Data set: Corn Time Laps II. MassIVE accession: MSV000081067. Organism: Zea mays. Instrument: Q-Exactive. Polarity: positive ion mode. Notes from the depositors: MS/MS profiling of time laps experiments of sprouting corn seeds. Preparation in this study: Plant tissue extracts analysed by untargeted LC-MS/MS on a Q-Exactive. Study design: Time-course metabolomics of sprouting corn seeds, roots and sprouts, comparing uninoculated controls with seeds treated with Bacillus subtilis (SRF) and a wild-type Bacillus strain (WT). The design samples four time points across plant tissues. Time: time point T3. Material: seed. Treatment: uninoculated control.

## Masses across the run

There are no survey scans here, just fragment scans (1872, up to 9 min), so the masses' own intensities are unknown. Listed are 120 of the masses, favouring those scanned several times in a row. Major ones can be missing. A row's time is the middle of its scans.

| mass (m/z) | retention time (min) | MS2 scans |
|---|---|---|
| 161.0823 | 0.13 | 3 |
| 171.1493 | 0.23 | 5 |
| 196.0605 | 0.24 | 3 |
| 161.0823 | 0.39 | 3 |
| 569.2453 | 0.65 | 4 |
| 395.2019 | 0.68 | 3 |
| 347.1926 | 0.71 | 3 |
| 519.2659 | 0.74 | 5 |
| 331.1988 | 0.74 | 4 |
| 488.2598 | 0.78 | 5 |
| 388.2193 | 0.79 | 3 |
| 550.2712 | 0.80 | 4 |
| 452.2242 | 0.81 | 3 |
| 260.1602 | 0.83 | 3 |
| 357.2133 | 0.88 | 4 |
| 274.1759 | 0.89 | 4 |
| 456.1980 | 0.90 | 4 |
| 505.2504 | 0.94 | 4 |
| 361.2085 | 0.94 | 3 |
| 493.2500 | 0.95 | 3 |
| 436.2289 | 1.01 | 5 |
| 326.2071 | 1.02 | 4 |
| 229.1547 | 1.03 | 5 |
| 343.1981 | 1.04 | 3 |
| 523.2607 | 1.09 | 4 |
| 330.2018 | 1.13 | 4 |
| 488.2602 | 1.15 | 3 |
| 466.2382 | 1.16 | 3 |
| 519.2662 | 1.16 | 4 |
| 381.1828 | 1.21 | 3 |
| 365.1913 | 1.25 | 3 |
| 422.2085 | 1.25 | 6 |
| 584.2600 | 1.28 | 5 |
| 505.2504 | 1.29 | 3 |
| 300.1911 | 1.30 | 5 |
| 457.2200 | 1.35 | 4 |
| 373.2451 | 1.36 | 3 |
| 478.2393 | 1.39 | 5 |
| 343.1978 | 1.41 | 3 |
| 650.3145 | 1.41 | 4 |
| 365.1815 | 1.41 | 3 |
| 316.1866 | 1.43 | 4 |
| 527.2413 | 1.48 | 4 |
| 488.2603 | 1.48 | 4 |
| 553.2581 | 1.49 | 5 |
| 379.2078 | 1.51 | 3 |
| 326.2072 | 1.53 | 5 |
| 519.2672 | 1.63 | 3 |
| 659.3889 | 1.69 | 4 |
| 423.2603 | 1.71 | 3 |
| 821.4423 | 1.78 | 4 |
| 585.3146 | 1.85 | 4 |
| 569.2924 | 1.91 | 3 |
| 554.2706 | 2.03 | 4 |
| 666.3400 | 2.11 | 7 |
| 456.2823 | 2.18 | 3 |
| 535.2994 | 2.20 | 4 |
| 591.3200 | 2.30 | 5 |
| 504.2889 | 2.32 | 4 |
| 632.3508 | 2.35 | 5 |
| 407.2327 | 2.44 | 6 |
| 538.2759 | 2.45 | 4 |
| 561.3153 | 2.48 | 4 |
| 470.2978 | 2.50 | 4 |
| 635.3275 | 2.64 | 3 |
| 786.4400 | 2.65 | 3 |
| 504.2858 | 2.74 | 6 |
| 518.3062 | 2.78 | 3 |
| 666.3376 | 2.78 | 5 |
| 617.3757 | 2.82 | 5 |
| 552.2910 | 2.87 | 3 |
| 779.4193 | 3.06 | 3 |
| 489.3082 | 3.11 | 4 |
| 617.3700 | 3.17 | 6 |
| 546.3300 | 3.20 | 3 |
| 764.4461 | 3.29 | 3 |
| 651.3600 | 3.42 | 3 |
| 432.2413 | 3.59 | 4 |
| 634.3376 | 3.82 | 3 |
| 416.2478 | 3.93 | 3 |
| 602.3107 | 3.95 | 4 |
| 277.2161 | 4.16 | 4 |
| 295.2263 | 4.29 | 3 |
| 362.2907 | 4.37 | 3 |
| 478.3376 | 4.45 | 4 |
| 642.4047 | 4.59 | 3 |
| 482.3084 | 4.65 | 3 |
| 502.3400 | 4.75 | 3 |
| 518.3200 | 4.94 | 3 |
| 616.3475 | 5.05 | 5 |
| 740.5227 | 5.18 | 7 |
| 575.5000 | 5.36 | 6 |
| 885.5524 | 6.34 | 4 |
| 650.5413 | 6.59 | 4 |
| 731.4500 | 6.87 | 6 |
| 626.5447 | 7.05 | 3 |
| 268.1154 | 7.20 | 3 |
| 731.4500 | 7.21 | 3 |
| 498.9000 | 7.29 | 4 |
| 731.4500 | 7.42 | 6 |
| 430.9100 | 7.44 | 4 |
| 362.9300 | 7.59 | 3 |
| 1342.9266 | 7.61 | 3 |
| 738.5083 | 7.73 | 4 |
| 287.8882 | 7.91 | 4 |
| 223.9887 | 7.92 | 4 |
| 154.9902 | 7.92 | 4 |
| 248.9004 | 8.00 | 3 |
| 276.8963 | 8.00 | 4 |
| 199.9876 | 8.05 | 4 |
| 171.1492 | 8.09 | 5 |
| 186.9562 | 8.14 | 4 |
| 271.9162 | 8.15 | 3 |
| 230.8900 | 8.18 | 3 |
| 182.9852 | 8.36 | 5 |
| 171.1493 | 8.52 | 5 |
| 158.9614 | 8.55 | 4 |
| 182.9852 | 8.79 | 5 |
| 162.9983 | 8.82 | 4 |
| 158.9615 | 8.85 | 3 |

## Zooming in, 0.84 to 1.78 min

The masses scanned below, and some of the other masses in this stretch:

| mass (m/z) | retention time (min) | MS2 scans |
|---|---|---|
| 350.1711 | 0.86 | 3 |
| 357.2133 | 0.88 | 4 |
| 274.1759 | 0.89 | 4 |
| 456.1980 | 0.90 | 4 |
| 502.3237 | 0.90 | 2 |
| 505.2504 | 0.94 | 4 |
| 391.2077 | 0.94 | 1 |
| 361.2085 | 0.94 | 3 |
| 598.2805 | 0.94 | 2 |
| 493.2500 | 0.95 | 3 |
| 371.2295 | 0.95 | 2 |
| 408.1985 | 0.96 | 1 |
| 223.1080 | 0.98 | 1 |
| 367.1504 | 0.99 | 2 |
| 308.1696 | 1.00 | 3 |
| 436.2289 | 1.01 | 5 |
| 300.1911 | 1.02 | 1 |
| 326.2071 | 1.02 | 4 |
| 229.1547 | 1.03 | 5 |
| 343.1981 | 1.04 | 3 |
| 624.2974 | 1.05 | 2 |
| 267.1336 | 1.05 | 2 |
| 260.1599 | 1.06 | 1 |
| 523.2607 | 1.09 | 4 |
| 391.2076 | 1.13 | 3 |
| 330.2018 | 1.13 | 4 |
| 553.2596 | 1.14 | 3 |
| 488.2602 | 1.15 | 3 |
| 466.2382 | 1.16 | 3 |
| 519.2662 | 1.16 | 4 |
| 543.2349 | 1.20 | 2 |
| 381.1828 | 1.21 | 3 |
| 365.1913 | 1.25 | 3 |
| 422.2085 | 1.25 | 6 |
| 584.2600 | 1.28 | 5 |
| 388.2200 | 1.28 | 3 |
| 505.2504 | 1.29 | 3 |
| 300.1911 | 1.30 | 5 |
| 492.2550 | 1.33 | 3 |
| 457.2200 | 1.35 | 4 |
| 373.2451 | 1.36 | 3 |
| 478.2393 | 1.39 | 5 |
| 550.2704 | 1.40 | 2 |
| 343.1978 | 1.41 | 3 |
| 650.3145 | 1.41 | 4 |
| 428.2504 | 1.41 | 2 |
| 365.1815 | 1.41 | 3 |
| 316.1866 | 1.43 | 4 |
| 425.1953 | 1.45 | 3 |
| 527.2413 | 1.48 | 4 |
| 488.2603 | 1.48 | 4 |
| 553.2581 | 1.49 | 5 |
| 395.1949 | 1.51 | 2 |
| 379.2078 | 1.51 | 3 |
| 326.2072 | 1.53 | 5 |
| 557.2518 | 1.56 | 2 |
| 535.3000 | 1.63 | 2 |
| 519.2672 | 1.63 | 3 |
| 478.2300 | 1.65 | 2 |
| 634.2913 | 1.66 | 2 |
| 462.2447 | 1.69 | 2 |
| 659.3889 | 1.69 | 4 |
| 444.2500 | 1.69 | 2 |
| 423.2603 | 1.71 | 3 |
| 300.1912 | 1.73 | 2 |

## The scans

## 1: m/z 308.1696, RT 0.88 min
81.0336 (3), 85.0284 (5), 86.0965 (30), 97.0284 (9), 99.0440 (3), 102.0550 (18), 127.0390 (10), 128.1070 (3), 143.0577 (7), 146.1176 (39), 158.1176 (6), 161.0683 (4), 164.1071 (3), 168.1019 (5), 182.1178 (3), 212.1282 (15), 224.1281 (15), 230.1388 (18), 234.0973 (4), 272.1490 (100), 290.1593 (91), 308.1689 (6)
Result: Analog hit: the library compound | CC(C)CC(NC(C=O)C(O)C(O)C(O)CO)C(=O)O | [M+H]+ | delta +14.0157 | +CH2. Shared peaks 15, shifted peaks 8. That gives C13H25NO7 ([M+H]+). Probably one more CH2 (methylated form or homolog); the site is not known. The formula is firmer than the structure.
Assigned peaks: 308.1689 = C13H26NO7+ (precursor); 290.1593 = C13H24NO6+ loss of H2O; 272.1490 = C13H22NO5+ loss of 2 H2O; 234.0973 = C9H16NO6+ loss of C4H10O; 230.1388 = C11H20NO4+ loss of C2H6O3; 224.1281 = C12H18NO3+; 212.1282 = C11H18NO3+; 182.1178 = C10H16NO2+; 164.1071 = C10H14NO+; 158.1176 = C8H16NO2+; 146.1176 = C7H16NO2+; 128.1070 = C7H14NO+; 127.0390 = C6H7O3+; 99.0440 = C5H7O2+; 97.0284 = C5H5O2+; 86.0965 = C5H12N+; 85.0284 = C4H5O2+

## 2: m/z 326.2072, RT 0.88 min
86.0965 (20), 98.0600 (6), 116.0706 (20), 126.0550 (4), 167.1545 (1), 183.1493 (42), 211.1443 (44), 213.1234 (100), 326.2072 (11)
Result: Ion C16H28N3O4+, likely [M+H]+ of C16H27N3O4; structure open.
Assigned peaks: 326.2072 = C16H28N3O4+ (precursor); 213.1234 = C10H17N2O3+; 211.1443 = C11H19N2O2+; 183.1493 = C10H19N2O+; 126.0550 = C6H8NO2+; 116.0706 = C5H10NO2+; 98.0600 = C5H8NO+; 86.0965 = C5H12N+
Structure candidates for C16H27N3O4 [M+H]+, most likely first: 47% Ile-Pro-Pro, CCC(C)C(N)C(=O)N1CCCC1C(=O)N1CCCC1C(=O)O; 32% Leu-Pro-Pro, CC(C)CC(N)C(=O)N1CCCC1C(=O)N1CCCC1C(=O)O; 21% none of these

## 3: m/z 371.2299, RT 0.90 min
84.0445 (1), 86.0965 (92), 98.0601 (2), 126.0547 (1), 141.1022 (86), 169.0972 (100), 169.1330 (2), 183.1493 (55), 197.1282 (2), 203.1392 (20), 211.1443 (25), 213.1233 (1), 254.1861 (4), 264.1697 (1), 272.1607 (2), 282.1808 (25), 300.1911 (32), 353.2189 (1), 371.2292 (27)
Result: Ion C17H31N4O5+, likely [M+H]+ of C17H30N4O5; structure open. Likely class: Polypeptides.
Assigned peaks: 371.2292 = C17H31N4O5+ (precursor); 300.1911 = C14H26N3O4+ loss of C3H5NO; 282.1808 = C14H24N3O3+ loss of C3H7NO2; 211.1443 = C11H19N2O2+; 203.1392 = C9H19N2O3+; 183.1493 = C10H19N2O+; 169.0972 = C8H13N2O2+; 141.1022 = C7H13N2O+; 86.0965 = C5H12N+
Structure candidates for C17H30N4O5 [M+H]+, most likely first: 16% CC(C)CC(NC(=O)C1CCCN1C(=O)C(C)N)C(=O)NC(C)C(=O)O (in silico); 84% none of these

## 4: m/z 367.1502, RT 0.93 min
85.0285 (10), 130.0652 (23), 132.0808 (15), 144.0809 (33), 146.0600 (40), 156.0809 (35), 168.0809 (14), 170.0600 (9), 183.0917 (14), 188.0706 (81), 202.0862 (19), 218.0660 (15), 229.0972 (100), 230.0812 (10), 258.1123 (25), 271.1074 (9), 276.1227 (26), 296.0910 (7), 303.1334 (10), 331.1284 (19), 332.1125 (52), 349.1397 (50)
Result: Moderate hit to 1-beta-D-Glucopyranosyl-L-tryptophan, OC1C(CO)OC(n2cc(CC(N)C(=O)O)c3ccccc32)C(O)C1O; C17H22N2O7 as [M+H]+. The formula is firmer than the structure.
Assigned peaks: 332.1125 = C17H18NO6+ loss of H2O + NH3; 303.1334 = C16H19N2O4+ loss of CH2O2 + H2O; 276.1227 = C15H18NO4+ loss of C2H5NO3; 258.1123 = C15H16NO3+; 230.0812 = C13H12NO3+; 229.0972 = C13H13N2O2+; 218.0660 = C8H12NO6+; 202.0862 = C12H12NO2+; 188.0706 = C11H10NO2+; 183.0917 = C12H11N2+; 170.0600 = C11H8NO+; 168.0809 = C12H10N+; 156.0809 = C11H10N+; 146.0600 = C9H8NO+; 144.0809 = C10H10N+; 132.0808 = C9H10N+; 130.0652 = C9H8N+; 85.0285 = C4H5O2+

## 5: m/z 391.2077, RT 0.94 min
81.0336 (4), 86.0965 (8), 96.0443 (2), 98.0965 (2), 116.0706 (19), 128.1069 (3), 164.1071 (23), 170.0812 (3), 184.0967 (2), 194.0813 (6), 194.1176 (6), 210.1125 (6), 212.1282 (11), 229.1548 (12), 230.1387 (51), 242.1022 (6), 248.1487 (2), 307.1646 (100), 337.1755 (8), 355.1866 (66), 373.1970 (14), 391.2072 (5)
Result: Ion C17H31N2O8+, likely [M+H]+ of C17H30N2O8; structure open. Likely class: Carboxylic acids and derivatives.
Assigned peaks: 391.2072 = C17H31N2O8+ (precursor); 373.1970 = C17H29N2O7+ loss of H2O; 355.1866 = C17H27N2O6+ loss of 2 H2O; 337.1755 = C17H25N2O5+ loss of 3 H2O; 307.1646 = C16H23N2O4+; 242.1022 = C11H16NO5+; 230.1387 = C11H20NO4+; 229.1548 = C11H21N2O3+; 212.1282 = C11H18NO3+; 210.1125 = C11H16NO3+; 194.1176 = C11H16NO2+; 194.0813 = C10H12NO3+; 164.1071 = C10H14NO+; 116.0706 = C5H10NO2+; 86.0965 = C5H12N+; 81.0336 = C5H5O+
Structure candidates for C17H30N2O8 [M+H]+, most likely first: 15% CC(C)CC(NCC(=O)C(O)C(O)C(O)CO)C(=O)N1CCCC1C(=O)O (in silico); 85% none of these

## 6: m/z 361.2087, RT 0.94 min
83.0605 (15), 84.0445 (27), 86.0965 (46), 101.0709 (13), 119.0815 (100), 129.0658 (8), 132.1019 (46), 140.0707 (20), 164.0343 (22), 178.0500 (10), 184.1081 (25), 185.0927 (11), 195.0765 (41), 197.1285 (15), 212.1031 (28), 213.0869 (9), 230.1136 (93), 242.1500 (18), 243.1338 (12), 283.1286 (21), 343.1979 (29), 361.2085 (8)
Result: Ion C15H29N4O6+, likely [M+H]+ of C15H28N4O6; structure open.
Assigned peaks: 361.2085 = C15H29N4O6+ (precursor); 343.1979 = C15H27N4O5+ loss of H2O; 283.1286 = C13H19N2O5+; 243.1338 = C11H19N2O4+; 242.1500 = C11H20N3O3+; 230.1136 = C9H16N3O4+; 213.0869 = C9H13N2O4+; 212.1031 = C9H14N3O3+; 197.1285 = C10H17N2O2+; 195.0765 = C9H11N2O3+; 185.0927 = C8H13N2O3+; 184.1081 = C8H14N3O2+; 178.0500 = C9H8NO3+; 164.0343 = C8H6NO3+; 140.0707 = C7H10NO2+; 132.1019 = C6H14NO2+; 129.0658 = C5H9N2O2+; 119.0815 = C4H11N2O2+; 101.0709 = C4H9N2O+; 86.0965 = C5H12N+; 84.0445 = C4H6NO+; 83.0605 = C4H7N2+

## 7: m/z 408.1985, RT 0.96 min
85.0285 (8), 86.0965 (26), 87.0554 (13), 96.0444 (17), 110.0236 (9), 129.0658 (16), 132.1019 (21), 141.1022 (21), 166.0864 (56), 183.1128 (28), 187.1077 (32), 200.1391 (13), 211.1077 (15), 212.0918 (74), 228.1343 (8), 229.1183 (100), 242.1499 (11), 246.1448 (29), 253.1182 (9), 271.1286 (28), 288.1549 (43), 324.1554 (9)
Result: Ion C16H30N3O9+, likely [M+H]+ of C16H29N3O9; structure open.
Assigned peaks: 324.1554 = C15H22N3O5+; 288.1549 = C12H22N3O5+; 271.1286 = C12H19N2O5+; 246.1448 = C10H20N3O4+; 242.1499 = C11H20N3O3+; 229.1183 = C10H17N2O4+; 228.1343 = C10H18N3O3+; 212.0918 = C10H14NO4+; 211.1077 = C10H15N2O3+; 200.1391 = C9H18N3O2+; 187.1077 = C8H15N2O3+; 183.1128 = C9H15N2O2+; 166.0864 = C9H12NO2+; 141.1022 = C7H13N2O+; 132.1019 = C6H14NO2+; 129.0658 = C5H9N2O2+; 110.0236 = C5H4NO2+; 96.0444 = C5H6NO+; 87.0554 = C3H7N2O+; 86.0965 = C5H12N+; 85.0285 = C4H5O2+
Structure candidates for C16H29N3O9 [M+H]+, most likely first: 11% CC(C)CC(NC(=O)C(N)CC(=O)NC1OC(CO)C(O)C(O)C1O)C(=O)O (in silico); 4% CCC(C)C(NC(=O)C(N)CC(=O)NC1OC(CO)C(O)C(O)C1O)C(=O)O (in silico); 85% none of these

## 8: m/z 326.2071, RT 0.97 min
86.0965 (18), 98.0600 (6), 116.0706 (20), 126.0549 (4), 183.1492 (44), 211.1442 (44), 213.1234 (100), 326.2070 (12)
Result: Ion C16H28N3O4+, likely [M+H]+ of C16H27N3O4; structure open.
Assigned peaks: 326.2070 = C16H28N3O4+ (precursor); 213.1234 = C10H17N2O3+; 211.1442 = C11H19N2O2+; 183.1492 = C10H19N2O+; 126.0549 = C6H8NO2+; 116.0706 = C5H10NO2+; 98.0600 = C5H8NO+; 86.0965 = C5H12N+
Structure candidates for C16H27N3O4 [M+H]+, most likely first: 47% Ile-Pro-Pro, CCC(C)C(N)C(=O)N1CCCC1C(=O)N1CCCC1C(=O)O; 32% Leu-Pro-Pro, CC(C)CC(N)C(=O)N1CCCC1C(=O)N1CCCC1C(=O)O; 21% none of these

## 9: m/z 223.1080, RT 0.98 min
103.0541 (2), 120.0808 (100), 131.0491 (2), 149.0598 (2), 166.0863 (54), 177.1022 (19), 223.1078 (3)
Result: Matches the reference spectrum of Glycyl-L-phenylalanine. Formula C11H14N2O3, ion [M+H]+, structure NCC(=O)NC(Cc1ccccc1)C(=O)O. Regioisomers cannot be ruled out by MS2.
Assigned peaks: 223.1078 = C11H15N2O3+ (precursor); 177.1022 = C10H13N2O+ loss of CH2O2; 166.0863 = C9H12NO2+ from *NC(Cc1ccccc1)C(=O)O; 149.0598 = C9H9O2+ from *C(Cc1ccccc1)C(=O)O; 131.0491 = C9H7O+ loss of C2H8N2O2; 120.0808 = C8H10N+ phenylalanine immonium; 103.0541 = C8H7+

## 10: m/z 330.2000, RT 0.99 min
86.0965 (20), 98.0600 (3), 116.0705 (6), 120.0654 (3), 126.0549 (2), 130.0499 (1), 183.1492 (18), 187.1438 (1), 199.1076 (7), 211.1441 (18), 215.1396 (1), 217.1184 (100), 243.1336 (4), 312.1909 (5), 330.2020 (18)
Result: Ion C15H28N3O5+, likely [M+H]+ of C15H27N3O5; structure open.
Assigned peaks: 330.2020 = C15H28N3O5+ (precursor); 312.1909 = C15H26N3O4+ loss of H2O; 217.1184 = C9H17N2O4+; 211.1441 = C11H19N2O2+; 199.1076 = C9H15N2O3+; 183.1492 = C10H19N2O+; 116.0705 = C5H10NO2+; 86.0965 = C5H12N+

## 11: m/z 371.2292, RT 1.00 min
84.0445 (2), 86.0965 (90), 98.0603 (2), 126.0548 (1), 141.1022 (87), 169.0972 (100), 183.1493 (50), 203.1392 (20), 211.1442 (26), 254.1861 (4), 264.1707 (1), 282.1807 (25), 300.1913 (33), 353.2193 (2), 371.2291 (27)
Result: Ion C17H31N4O5+, likely [M+H]+ of C17H30N4O5; structure open.
Assigned peaks: 371.2291 = C17H31N4O5+ (precursor); 300.1913 = C14H26N3O4+ loss of C3H5NO; 282.1807 = C14H24N3O3+ loss of C3H7NO2; 211.1442 = C11H19N2O2+; 203.1392 = C9H19N2O3+; 183.1493 = C10H19N2O+; 169.0972 = C8H13N2O2+; 141.1022 = C7H13N2O+; 86.0965 = C5H12N+
Structure candidates for C17H30N4O5 [M+H]+, most likely first: 16% CC(C)CC(NC(=O)C1CCCN1C(=O)C(C)N)C(=O)NC(C)C(=O)O (in silico); 84% none of these

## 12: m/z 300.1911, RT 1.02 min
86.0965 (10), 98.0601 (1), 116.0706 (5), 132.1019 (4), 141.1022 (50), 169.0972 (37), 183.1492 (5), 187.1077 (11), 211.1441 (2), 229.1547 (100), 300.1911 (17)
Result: Ion formula C14H26N3O4+; adduct and structure open.
Assigned peaks: 300.1911 = C14H26N3O4+ (precursor); 229.1547 = C11H21N2O3+ loss of C3H5NO; 187.1077 = C8H15N2O3+; 183.1492 = C10H19N2O+; 169.0972 = C8H13N2O2+; 141.1022 = C7H13N2O+; 116.0706 = C5H10NO2+; 86.0965 = C5H12N+

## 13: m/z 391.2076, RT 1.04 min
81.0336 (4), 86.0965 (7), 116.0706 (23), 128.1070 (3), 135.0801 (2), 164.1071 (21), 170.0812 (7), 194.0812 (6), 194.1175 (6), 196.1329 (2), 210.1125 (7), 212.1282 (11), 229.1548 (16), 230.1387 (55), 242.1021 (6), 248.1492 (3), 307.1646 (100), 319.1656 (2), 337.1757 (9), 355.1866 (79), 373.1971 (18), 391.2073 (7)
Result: Ion C17H31N2O8+, likely [M+H]+ of C17H30N2O8; structure open.
Assigned peaks: 391.2073 = C17H31N2O8+ (precursor); 373.1971 = C17H29N2O7+ loss of H2O; 355.1866 = C17H27N2O6+ loss of 2 H2O; 337.1757 = C17H25N2O5+ loss of 3 H2O; 307.1646 = C16H23N2O4+; 242.1021 = C11H16NO5+; 230.1387 = C11H20NO4+; 229.1548 = C11H21N2O3+; 212.1282 = C11H18NO3+; 210.1125 = C11H16NO3+; 194.1175 = C11H16NO2+; 194.0812 = C10H12NO3+; 170.0812 = C8H12NO3+; 164.1071 = C10H14NO+; 116.0706 = C5H10NO2+; 86.0965 = C5H12N+
Structure candidates for C17H30N2O8 [M+H]+, most likely first: 15% CC(C)CC(NCC(=O)C(O)C(O)C(O)CO)C(=O)N1CCCC1C(=O)O (in silico); 85% none of these

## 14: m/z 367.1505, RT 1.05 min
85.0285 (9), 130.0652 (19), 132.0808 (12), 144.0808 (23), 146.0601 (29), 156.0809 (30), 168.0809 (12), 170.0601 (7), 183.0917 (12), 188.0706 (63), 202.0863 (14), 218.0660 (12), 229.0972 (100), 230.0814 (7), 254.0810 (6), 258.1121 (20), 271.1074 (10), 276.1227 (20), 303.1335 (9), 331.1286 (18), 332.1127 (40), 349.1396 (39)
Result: [M+H]+ of C17H22N2O7. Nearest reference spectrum 1-beta-D-Glucopyranosyl-L-tryptophan, NC(Cc1cn(C2OC(CO)C(O)C(O)C2O)c2ccccc12)C(=O)O; the fit is partial, so an isomer is as likely.
Assigned peaks: 332.1127 = C17H18NO6+ loss of H2O + NH3; 303.1335 = C16H19N2O4+ loss of CH2O2 + H2O; 276.1227 = C15H18NO4+ loss of C2H5NO3; 258.1121 = C15H16NO3+; 230.0814 = C13H12NO3+; 229.0972 = C13H13N2O2+; 218.0660 = C8H12NO6+; 202.0863 = C12H12NO2+; 188.0706 = C11H10NO2+; 183.0917 = C12H11N2+; 170.0601 = C11H8NO+; 168.0809 = C12H10N+; 156.0809 = C11H10N+; 146.0601 = C9H8NO+; 144.0808 = C10H10N+; 132.0808 = C9H10N+; 130.0652 = C9H8N+; 85.0285 = C4H5O2+

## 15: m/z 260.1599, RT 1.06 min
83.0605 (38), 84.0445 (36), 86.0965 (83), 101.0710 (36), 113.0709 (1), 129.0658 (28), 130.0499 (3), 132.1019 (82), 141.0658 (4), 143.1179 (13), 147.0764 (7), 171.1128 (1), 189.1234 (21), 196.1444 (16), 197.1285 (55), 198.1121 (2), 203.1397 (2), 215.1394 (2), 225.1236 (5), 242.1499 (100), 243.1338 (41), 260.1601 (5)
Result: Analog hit: gamma-Glutamylleucine | CC(C)CC(NC(=O)CCC(N)C(=O)O)C(=O)O | [M+H]+ | delta -0.9840 | +HN -O. (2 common, 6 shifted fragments) Likely C11H21N3O4, observed as [M+H]+. The scaffold is a hypothesis.
Assigned peaks: 260.1601 = C11H22N3O4+ (precursor); 243.1338 = C11H19N2O4+ loss of NH3; 242.1499 = C11H20N3O3+ loss of H2O; 198.1121 = C10H16NO3+ loss of CH6N2O; 197.1285 = C10H17N2O2+ loss of CH5NO2; 141.0658 = C6H9N2O2+; 132.1019 = C6H14NO2+; 130.0499 = C5H8NO3+; 129.0658 = C5H9N2O2+; 101.0710 = C4H9N2O+; 86.0965 = C5H12N+; 84.0445 = C4H6NO+; 83.0605 = C4H7N2+

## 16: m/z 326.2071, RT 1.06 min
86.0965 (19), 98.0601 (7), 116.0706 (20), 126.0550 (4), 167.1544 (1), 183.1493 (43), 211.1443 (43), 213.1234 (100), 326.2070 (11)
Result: Ion C16H28N3O4+, likely [M+H]+ of C16H27N3O4; structure open.
Assigned peaks: 326.2070 = C16H28N3O4+ (precursor); 213.1234 = C10H17N2O3+; 211.1443 = C11H19N2O2+; 183.1493 = C10H19N2O+; 126.0550 = C6H8NO2+; 116.0706 = C5H10NO2+; 98.0601 = C5H8NO+; 86.0965 = C5H12N+
Structure candidates for C16H27N3O4 [M+H]+, most likely first: 47% Ile-Pro-Pro, CCC(C)C(N)C(=O)N1CCCC1C(=O)N1CCCC1C(=O)O; 32% Leu-Pro-Pro, CC(C)CC(N)C(=O)N1CCCC1C(=O)N1CCCC1C(=O)O; 21% none of these

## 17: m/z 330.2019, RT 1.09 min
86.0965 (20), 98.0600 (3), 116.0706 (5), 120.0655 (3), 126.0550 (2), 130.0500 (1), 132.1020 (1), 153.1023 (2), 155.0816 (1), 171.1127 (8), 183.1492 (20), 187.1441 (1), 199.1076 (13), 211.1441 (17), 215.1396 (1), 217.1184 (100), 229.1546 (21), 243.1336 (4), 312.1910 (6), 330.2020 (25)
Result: Ion C15H28N3O5+, likely [M+H]+ of C15H27N3O5; structure open. Likely class: Carboxylic acids and derivatives.
Assigned peaks: 330.2020 = C15H28N3O5+ (precursor); 312.1910 = C15H26N3O4+ loss of H2O; 243.1336 = C11H19N2O4+ loss of C4H9NO; 229.1546 = C11H21N2O3+; 217.1184 = C9H17N2O4+; 211.1441 = C11H19N2O2+; 199.1076 = C9H15N2O3+; 183.1492 = C10H19N2O+; 171.1127 = C8H15N2O2+; 116.0706 = C5H10NO2+; 86.0965 = C5H12N+

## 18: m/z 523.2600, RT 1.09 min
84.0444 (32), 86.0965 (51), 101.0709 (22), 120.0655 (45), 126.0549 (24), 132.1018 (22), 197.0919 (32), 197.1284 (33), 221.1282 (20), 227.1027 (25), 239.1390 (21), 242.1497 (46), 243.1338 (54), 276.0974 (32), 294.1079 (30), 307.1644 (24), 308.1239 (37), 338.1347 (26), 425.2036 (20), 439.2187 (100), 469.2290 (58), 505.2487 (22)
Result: Ion C21H39N4O11+, likely [M+H]+ of C21H38N4O11; structure open.
Assigned peaks: 505.2487 = C21H37N4O10+ loss of H2O; 469.2290 = C21H33N4O8+ loss of 3 H2O; 276.0974 = C13H14N3O4+; 243.1338 = C11H19N2O4+; 242.1497 = C11H20N3O3+; 239.1390 = C12H19N2O3+; 227.1027 = C10H15N2O4+; 221.1282 = C12H17N2O2+; 197.1284 = C10H17N2O2+; 197.0919 = C9H13N2O3+; 132.1018 = C6H14NO2+; 126.0549 = C6H8NO2+; 120.0655 = C4H10NO3+; 101.0709 = C4H9N2O+; 86.0965 = C5H12N+; 84.0444 = C4H6NO+

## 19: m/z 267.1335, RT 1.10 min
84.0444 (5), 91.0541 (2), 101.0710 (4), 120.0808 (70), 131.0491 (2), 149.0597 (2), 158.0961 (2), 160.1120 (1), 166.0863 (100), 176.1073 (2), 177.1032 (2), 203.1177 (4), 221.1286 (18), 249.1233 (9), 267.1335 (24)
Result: Ion formula C13H19N2O4+; adduct and structure open.
Assigned peaks: 267.1335 = C13H19N2O4+ (precursor); 249.1233 = C13H17N2O3+ loss of H2O; 221.1286 = C12H17N2O2+ loss of CH2O2; 203.1177 = C12H15N2O+ loss of CH2O2 + H2O; 166.0863 = C9H12NO2+; 120.0808 = C8H10N+; 84.0444 = C4H6NO+

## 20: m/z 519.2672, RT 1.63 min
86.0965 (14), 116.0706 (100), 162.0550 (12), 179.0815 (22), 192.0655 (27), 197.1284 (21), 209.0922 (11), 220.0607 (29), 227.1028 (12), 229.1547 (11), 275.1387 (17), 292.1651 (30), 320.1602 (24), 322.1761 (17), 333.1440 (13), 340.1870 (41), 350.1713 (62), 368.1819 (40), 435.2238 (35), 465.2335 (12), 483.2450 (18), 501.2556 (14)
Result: Best ion formula, uncertain: C22H39N4O10+.
Assigned peaks: 501.2556 = C22H37N4O9+ loss of H2O; 483.2450 = C22H35N4O8+ loss of 2 H2O; 465.2335 = C22H33N4O7+ loss of 3 H2O; 368.1819 = C17H26N3O6+; 350.1713 = C19H26O6+•; 340.1870 = C16H26N3O5+; 333.1440 = C14H23NO8+•; 322.1761 = C16H24N3O4+; 292.1651 = C15H22N3O3+; 275.1387 = C15H19N2O3+; 229.1547 = C11H21N2O3+; 227.1028 = C10H15N2O4+; 220.0607 = C11H10NO4+; 209.0922 = C10H13N2O3+; 197.1284 = C10H17N2O2+; 192.0655 = C10H10NO3+; 179.0815 = C9H11N2O2+; 162.0550 = C9H8NO2+; 116.0706 = C5H10NO2+; 86.0965 = C5H12N+
Structure candidates for C22H38N4O10 [M+H]+, most likely first: 12% CC(C)CC(NC(=O)C(CCC(N)=O)NCC(=O)C(O)C(O)C(O)CO)C(=O)N1CCCC1C(=O)O (in silico); 88% none of these

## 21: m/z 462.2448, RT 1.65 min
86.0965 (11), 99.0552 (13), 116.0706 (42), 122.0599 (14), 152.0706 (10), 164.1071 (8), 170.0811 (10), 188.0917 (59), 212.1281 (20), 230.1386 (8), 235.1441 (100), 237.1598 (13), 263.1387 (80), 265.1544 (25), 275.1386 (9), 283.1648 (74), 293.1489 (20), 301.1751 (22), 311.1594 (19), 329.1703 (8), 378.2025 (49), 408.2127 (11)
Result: Ion C20H36N3O9+, likely [M+H]+ of C20H35N3O9; structure open.
Assigned peaks: 408.2127 = C20H30N3O6+ loss of 3 H2O; 378.2025 = C19H28N3O5+; 329.1703 = C15H25N2O6+; 311.1594 = C15H23N2O5+; 301.1751 = C14H25N2O5+; 283.1648 = C14H23N2O4+; 265.1544 = C14H21N2O3+; 237.1598 = C13H21N2O2+; 235.1441 = C13H19N2O2+; 230.1386 = C11H20NO4+; 212.1281 = C11H18NO3+; 188.0917 = C8H14NO4+; 170.0811 = C8H12NO3+; 164.1071 = C10H14NO+; 152.0706 = C8H10NO2+; 122.0599 = C7H8NO+; 116.0706 = C5H10NO2+; 99.0552 = C4H7N2O+; 86.0965 = C5H12N+
Structure candidates for C20H35N3O9 [M+H]+, most likely first: 7% CC(C)CC(NC(=O)C(C)NCC(=O)C(O)C(O)C(O)CO)C(=O)N1CCCC1C(=O)O (in silico); 5% CCC(C)C(NC(=O)C(C)NCC(=O)C(O)C(O)C(O)CO)C(=O)N1CCCC1C(=O)O (in silico); 88% none of these

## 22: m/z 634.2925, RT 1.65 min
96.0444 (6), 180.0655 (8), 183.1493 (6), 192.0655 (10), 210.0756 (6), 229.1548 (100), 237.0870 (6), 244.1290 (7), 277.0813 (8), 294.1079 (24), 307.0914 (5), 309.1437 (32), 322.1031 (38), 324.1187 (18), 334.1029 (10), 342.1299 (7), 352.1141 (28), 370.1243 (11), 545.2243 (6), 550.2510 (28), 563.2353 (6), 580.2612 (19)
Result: Mass differences fit 3 H2O to 580.2612.

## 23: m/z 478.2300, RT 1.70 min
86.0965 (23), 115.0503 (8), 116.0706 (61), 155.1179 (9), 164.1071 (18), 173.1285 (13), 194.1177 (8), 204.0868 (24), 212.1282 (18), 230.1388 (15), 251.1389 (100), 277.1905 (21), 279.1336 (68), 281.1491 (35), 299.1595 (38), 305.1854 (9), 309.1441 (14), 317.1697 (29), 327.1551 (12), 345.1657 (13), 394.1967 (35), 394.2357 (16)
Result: Best ion formula, uncertain: C22H32N5O7+. This scan alone may not settle the call.
Assigned peaks: 394.2357 = C20H32N3O5+ loss of C2N2O2; 394.1967 = C19H28N3O6+ loss of C3H4N2O; 345.1657 = C15H25N2O7+; 327.1551 = C15H23N2O6+; 317.1697 = C14H25N2O6+; 309.1441 = C15H21N2O5+; 305.1854 = C17H25N2O3+; 299.1595 = C14H23N2O5+; 281.1491 = C14H21N2O4+; 279.1336 = C14H19N2O4+; 277.1905 = C16H25N2O2+; 251.1389 = C13H19N2O3+; 212.1282 = C11H18NO3+; 194.1177 = C11H16NO2+; 173.1285 = C8H17N2O2+; 164.1071 = C10H14NO+; 155.1179 = C8H15N2O+; 116.0706 = C5H10NO2+; 115.0503 = C4H7N2O2+; 86.0965 = C5H12N+

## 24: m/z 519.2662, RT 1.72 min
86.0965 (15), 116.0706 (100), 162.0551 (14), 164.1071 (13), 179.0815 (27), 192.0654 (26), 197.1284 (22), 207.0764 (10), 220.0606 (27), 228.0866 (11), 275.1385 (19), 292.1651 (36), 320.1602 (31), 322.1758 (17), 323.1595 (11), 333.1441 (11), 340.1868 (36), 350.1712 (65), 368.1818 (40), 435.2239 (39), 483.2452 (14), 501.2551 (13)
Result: Best ion formula, uncertain: C22H39N4O10+.
Assigned peaks: 501.2551 = C22H37N4O9+ loss of H2O; 483.2452 = C22H35N4O8+ loss of 2 H2O; 368.1818 = C17H26N3O6+; 350.1712 = C19H26O6+•; 340.1868 = C16H26N3O5+; 333.1441 = C14H23NO8+•; 323.1595 = C16H23N2O5+; 322.1758 = C16H24N3O4+; 292.1651 = C15H22N3O3+; 275.1385 = C15H19N2O3+; 228.0866 = C10H14NO5+; 220.0606 = C11H10NO4+; 207.0764 = C10H11N2O3+; 197.1284 = C10H17N2O2+; 192.0654 = C10H10NO3+; 179.0815 = C9H11N2O2+; 164.1071 = C10H14NO+; 162.0551 = C9H8NO2+; 116.0706 = C5H10NO2+; 86.0965 = C5H12N+
Structure candidates for C22H38N4O10 [M+H]+, most likely first: 12% CC(C)CC(NC(=O)C(CCC(N)=O)NCC(=O)C(O)C(O)C(O)CO)C(=O)N1CCCC1C(=O)O (in silico); 88% none of these

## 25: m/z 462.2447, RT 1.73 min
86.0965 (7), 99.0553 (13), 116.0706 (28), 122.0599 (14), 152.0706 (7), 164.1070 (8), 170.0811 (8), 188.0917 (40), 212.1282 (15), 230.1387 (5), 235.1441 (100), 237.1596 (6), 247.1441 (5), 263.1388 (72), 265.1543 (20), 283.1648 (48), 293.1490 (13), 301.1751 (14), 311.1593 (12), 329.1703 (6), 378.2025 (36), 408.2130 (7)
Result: Ion C20H36N3O9+, likely [M+H]+ of C20H35N3O9; structure open.
Assigned peaks: 408.2130 = C20H30N3O6+ loss of 3 H2O; 378.2025 = C19H28N3O5+; 329.1703 = C15H25N2O6+; 311.1593 = C15H23N2O5+; 301.1751 = C14H25N2O5+; 283.1648 = C14H23N2O4+; 265.1543 = C14H21N2O3+; 247.1441 = C14H19N2O2+; 237.1596 = C13H21N2O2+; 235.1441 = C13H19N2O2+; 230.1387 = C11H20NO4+; 212.1282 = C11H18NO3+; 188.0917 = C8H14NO4+; 170.0811 = C8H12NO3+; 164.1070 = C10H14NO+; 152.0706 = C8H10NO2+; 122.0599 = C7H8NO+; 116.0706 = C5H10NO2+; 99.0553 = C4H7N2O+; 86.0965 = C5H12N+
Structure candidates for C20H35N3O9 [M+H]+, most likely first: 7% CC(C)CC(NC(=O)C(C)NCC(=O)C(O)C(O)C(O)CO)C(=O)N1CCCC1C(=O)O (in silico); 5% CCC(C)C(NC(=O)C(C)NCC(=O)C(O)C(O)C(O)CO)C(=O)N1CCCC1C(=O)O (in silico); 88% none of these

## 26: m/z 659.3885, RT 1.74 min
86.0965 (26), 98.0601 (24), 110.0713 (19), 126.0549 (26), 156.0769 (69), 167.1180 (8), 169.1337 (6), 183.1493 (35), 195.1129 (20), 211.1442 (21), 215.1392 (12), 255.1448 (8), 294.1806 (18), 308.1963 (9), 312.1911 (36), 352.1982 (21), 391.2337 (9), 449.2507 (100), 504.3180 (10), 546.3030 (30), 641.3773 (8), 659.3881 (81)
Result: Ion C32H51N8O7+, likely [M+H]+ of C32H50N8O7; structure open.
Assigned peaks: 659.3881 = C32H51N8O7+ (precursor); 641.3773 = C32H49N8O6+ loss of H2O; 546.3030 = C26H40N7O6+; 504.3180 = C26H42N5O5+; 352.1982 = C16H26N5O4+; 308.1963 = C16H26N3O3+; 294.1806 = C15H24N3O3+; 215.1392 = C10H19N2O3+; 211.1442 = C11H19N2O2+; 195.1129 = C10H15N2O2+; 183.1493 = C10H19N2O+; 169.1337 = C9H17N2O+; 167.1180 = C9H15N2O+; 156.0769 = C6H10N3O2+; 126.0549 = C6H8NO2+; 110.0713 = C5H8N3+; 98.0601 = C5H8NO+; 86.0965 = C5H12N+
Structure candidates for C32H50N8O7 [M+H]+, most likely first: 8% CC(C)CC(N)C(=O)N1CCCC1C(=O)N1CCCC1C(=O)N1CCCC1C(=O)NC(C(=O)NC(Cc1cnc[nH]1)C(=O)O)C(C)C (in silico); 4% CCC(C)C(N)C(=O)N1CCCC1C(=O)N1CCCC1C(=O)N1CCCC1C(=O)NC(C(=O)NC(Cc1cnc[nH]1)C(=O)O)C(C)C (in silico); 88% none of these

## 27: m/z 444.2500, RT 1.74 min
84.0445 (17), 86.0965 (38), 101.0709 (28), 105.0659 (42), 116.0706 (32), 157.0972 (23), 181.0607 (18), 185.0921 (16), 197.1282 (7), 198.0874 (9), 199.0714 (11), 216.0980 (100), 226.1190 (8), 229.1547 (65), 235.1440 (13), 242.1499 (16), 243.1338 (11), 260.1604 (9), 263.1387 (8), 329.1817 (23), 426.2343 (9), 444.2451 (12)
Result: Fragments with one fitting formula: 116.0706 C5H10NO2+, 101.0709 C4H9N2O+, 86.0965 C5H12N+, 84.0445 C4H6NO+. Often a marker: 86.0965 (leucine or isoleucine immonium), 84.0445 (glutamate or glutamine fragment); isomers are possible. Formula candidates: C24H34N3O5+ 0.15.

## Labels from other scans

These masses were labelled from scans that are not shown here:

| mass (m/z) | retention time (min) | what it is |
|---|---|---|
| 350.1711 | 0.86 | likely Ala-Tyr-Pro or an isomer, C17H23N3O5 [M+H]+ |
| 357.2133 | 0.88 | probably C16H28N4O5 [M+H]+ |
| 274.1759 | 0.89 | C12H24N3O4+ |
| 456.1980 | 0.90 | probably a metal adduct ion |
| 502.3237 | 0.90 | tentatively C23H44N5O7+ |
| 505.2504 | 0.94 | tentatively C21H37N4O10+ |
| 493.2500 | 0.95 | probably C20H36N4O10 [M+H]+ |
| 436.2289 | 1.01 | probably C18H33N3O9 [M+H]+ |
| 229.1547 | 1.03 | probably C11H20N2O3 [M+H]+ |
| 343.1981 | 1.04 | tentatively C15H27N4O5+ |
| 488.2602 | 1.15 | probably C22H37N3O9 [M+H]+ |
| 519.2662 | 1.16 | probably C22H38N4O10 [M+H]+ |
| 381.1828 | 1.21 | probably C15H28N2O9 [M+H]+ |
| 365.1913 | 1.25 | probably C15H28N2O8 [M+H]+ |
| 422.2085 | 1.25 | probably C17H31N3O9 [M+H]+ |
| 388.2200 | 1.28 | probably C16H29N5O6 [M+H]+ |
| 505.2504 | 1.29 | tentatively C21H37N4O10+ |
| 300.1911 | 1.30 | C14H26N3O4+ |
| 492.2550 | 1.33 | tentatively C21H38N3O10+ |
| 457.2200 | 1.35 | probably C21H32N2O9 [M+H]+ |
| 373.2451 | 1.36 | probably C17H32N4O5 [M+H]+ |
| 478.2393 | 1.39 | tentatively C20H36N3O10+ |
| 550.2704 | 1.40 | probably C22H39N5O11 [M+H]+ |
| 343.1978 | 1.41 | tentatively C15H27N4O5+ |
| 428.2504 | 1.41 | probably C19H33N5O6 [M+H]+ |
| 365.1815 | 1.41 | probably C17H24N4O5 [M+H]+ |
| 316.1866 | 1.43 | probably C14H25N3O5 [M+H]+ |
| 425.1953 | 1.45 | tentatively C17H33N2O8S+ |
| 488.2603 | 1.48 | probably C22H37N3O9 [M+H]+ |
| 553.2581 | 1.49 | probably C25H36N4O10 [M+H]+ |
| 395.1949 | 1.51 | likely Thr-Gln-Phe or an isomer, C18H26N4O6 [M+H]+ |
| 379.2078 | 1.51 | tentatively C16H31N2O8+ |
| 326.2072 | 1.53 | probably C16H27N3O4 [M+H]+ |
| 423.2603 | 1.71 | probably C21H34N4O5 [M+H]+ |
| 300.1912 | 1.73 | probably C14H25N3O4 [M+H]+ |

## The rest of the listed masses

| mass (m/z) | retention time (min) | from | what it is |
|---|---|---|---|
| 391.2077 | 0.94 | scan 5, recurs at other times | probably C17H30N2O8 [M+H]+ (perhaps background, or a peak's tail) |
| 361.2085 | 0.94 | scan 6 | probably C15H28N4O6 [M+H]+ |
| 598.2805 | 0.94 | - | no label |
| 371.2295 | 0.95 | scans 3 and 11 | probably C17H30N4O5 [M+H]+ |
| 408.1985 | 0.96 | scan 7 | probably C16H29N3O9 [M+H]+ |
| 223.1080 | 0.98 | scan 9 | putatively Glycyl-L-phenylalanine, C11H14N2O3 [M+H]+ |
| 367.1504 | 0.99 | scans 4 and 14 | tentatively 1-beta-D-Glucopyranosyl-L-tryptophan or an isomer, C17H22N2O7 [M+H]+ |
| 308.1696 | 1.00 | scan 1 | probably C13H25NO7 [M+H]+ |
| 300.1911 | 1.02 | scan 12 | C14H26N3O4+ |
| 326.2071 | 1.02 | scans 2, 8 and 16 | probably C16H27N3O4 [M+H]+ |
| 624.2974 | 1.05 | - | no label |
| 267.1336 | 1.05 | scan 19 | C13H19N2O4+ |
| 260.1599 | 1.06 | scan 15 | probably C11H21N3O4 [M+H]+ |
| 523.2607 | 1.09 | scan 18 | probably C21H38N4O11 [M+H]+ |
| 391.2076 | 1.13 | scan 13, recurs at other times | probably C17H30N2O8 [M+H]+ (perhaps background, or a peak's tail) |
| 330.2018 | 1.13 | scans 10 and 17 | probably C15H27N3O5 [M+H]+ |
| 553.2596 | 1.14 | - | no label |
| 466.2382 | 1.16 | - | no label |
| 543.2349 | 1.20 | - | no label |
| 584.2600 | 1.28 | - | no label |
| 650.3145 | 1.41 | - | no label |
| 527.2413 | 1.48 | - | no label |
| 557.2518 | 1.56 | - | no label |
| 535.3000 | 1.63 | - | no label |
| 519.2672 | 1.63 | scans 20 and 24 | tentatively C22H39N4O10+ |
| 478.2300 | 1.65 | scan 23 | tentatively C22H32N5O7+ |
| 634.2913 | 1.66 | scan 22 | no label |
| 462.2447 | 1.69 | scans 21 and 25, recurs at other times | probably C20H35N3O9 [M+H]+ (perhaps background, or a peak's tail) |
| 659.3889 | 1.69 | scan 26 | probably C32H50N8O7 [M+H]+ |
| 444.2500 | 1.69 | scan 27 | no label |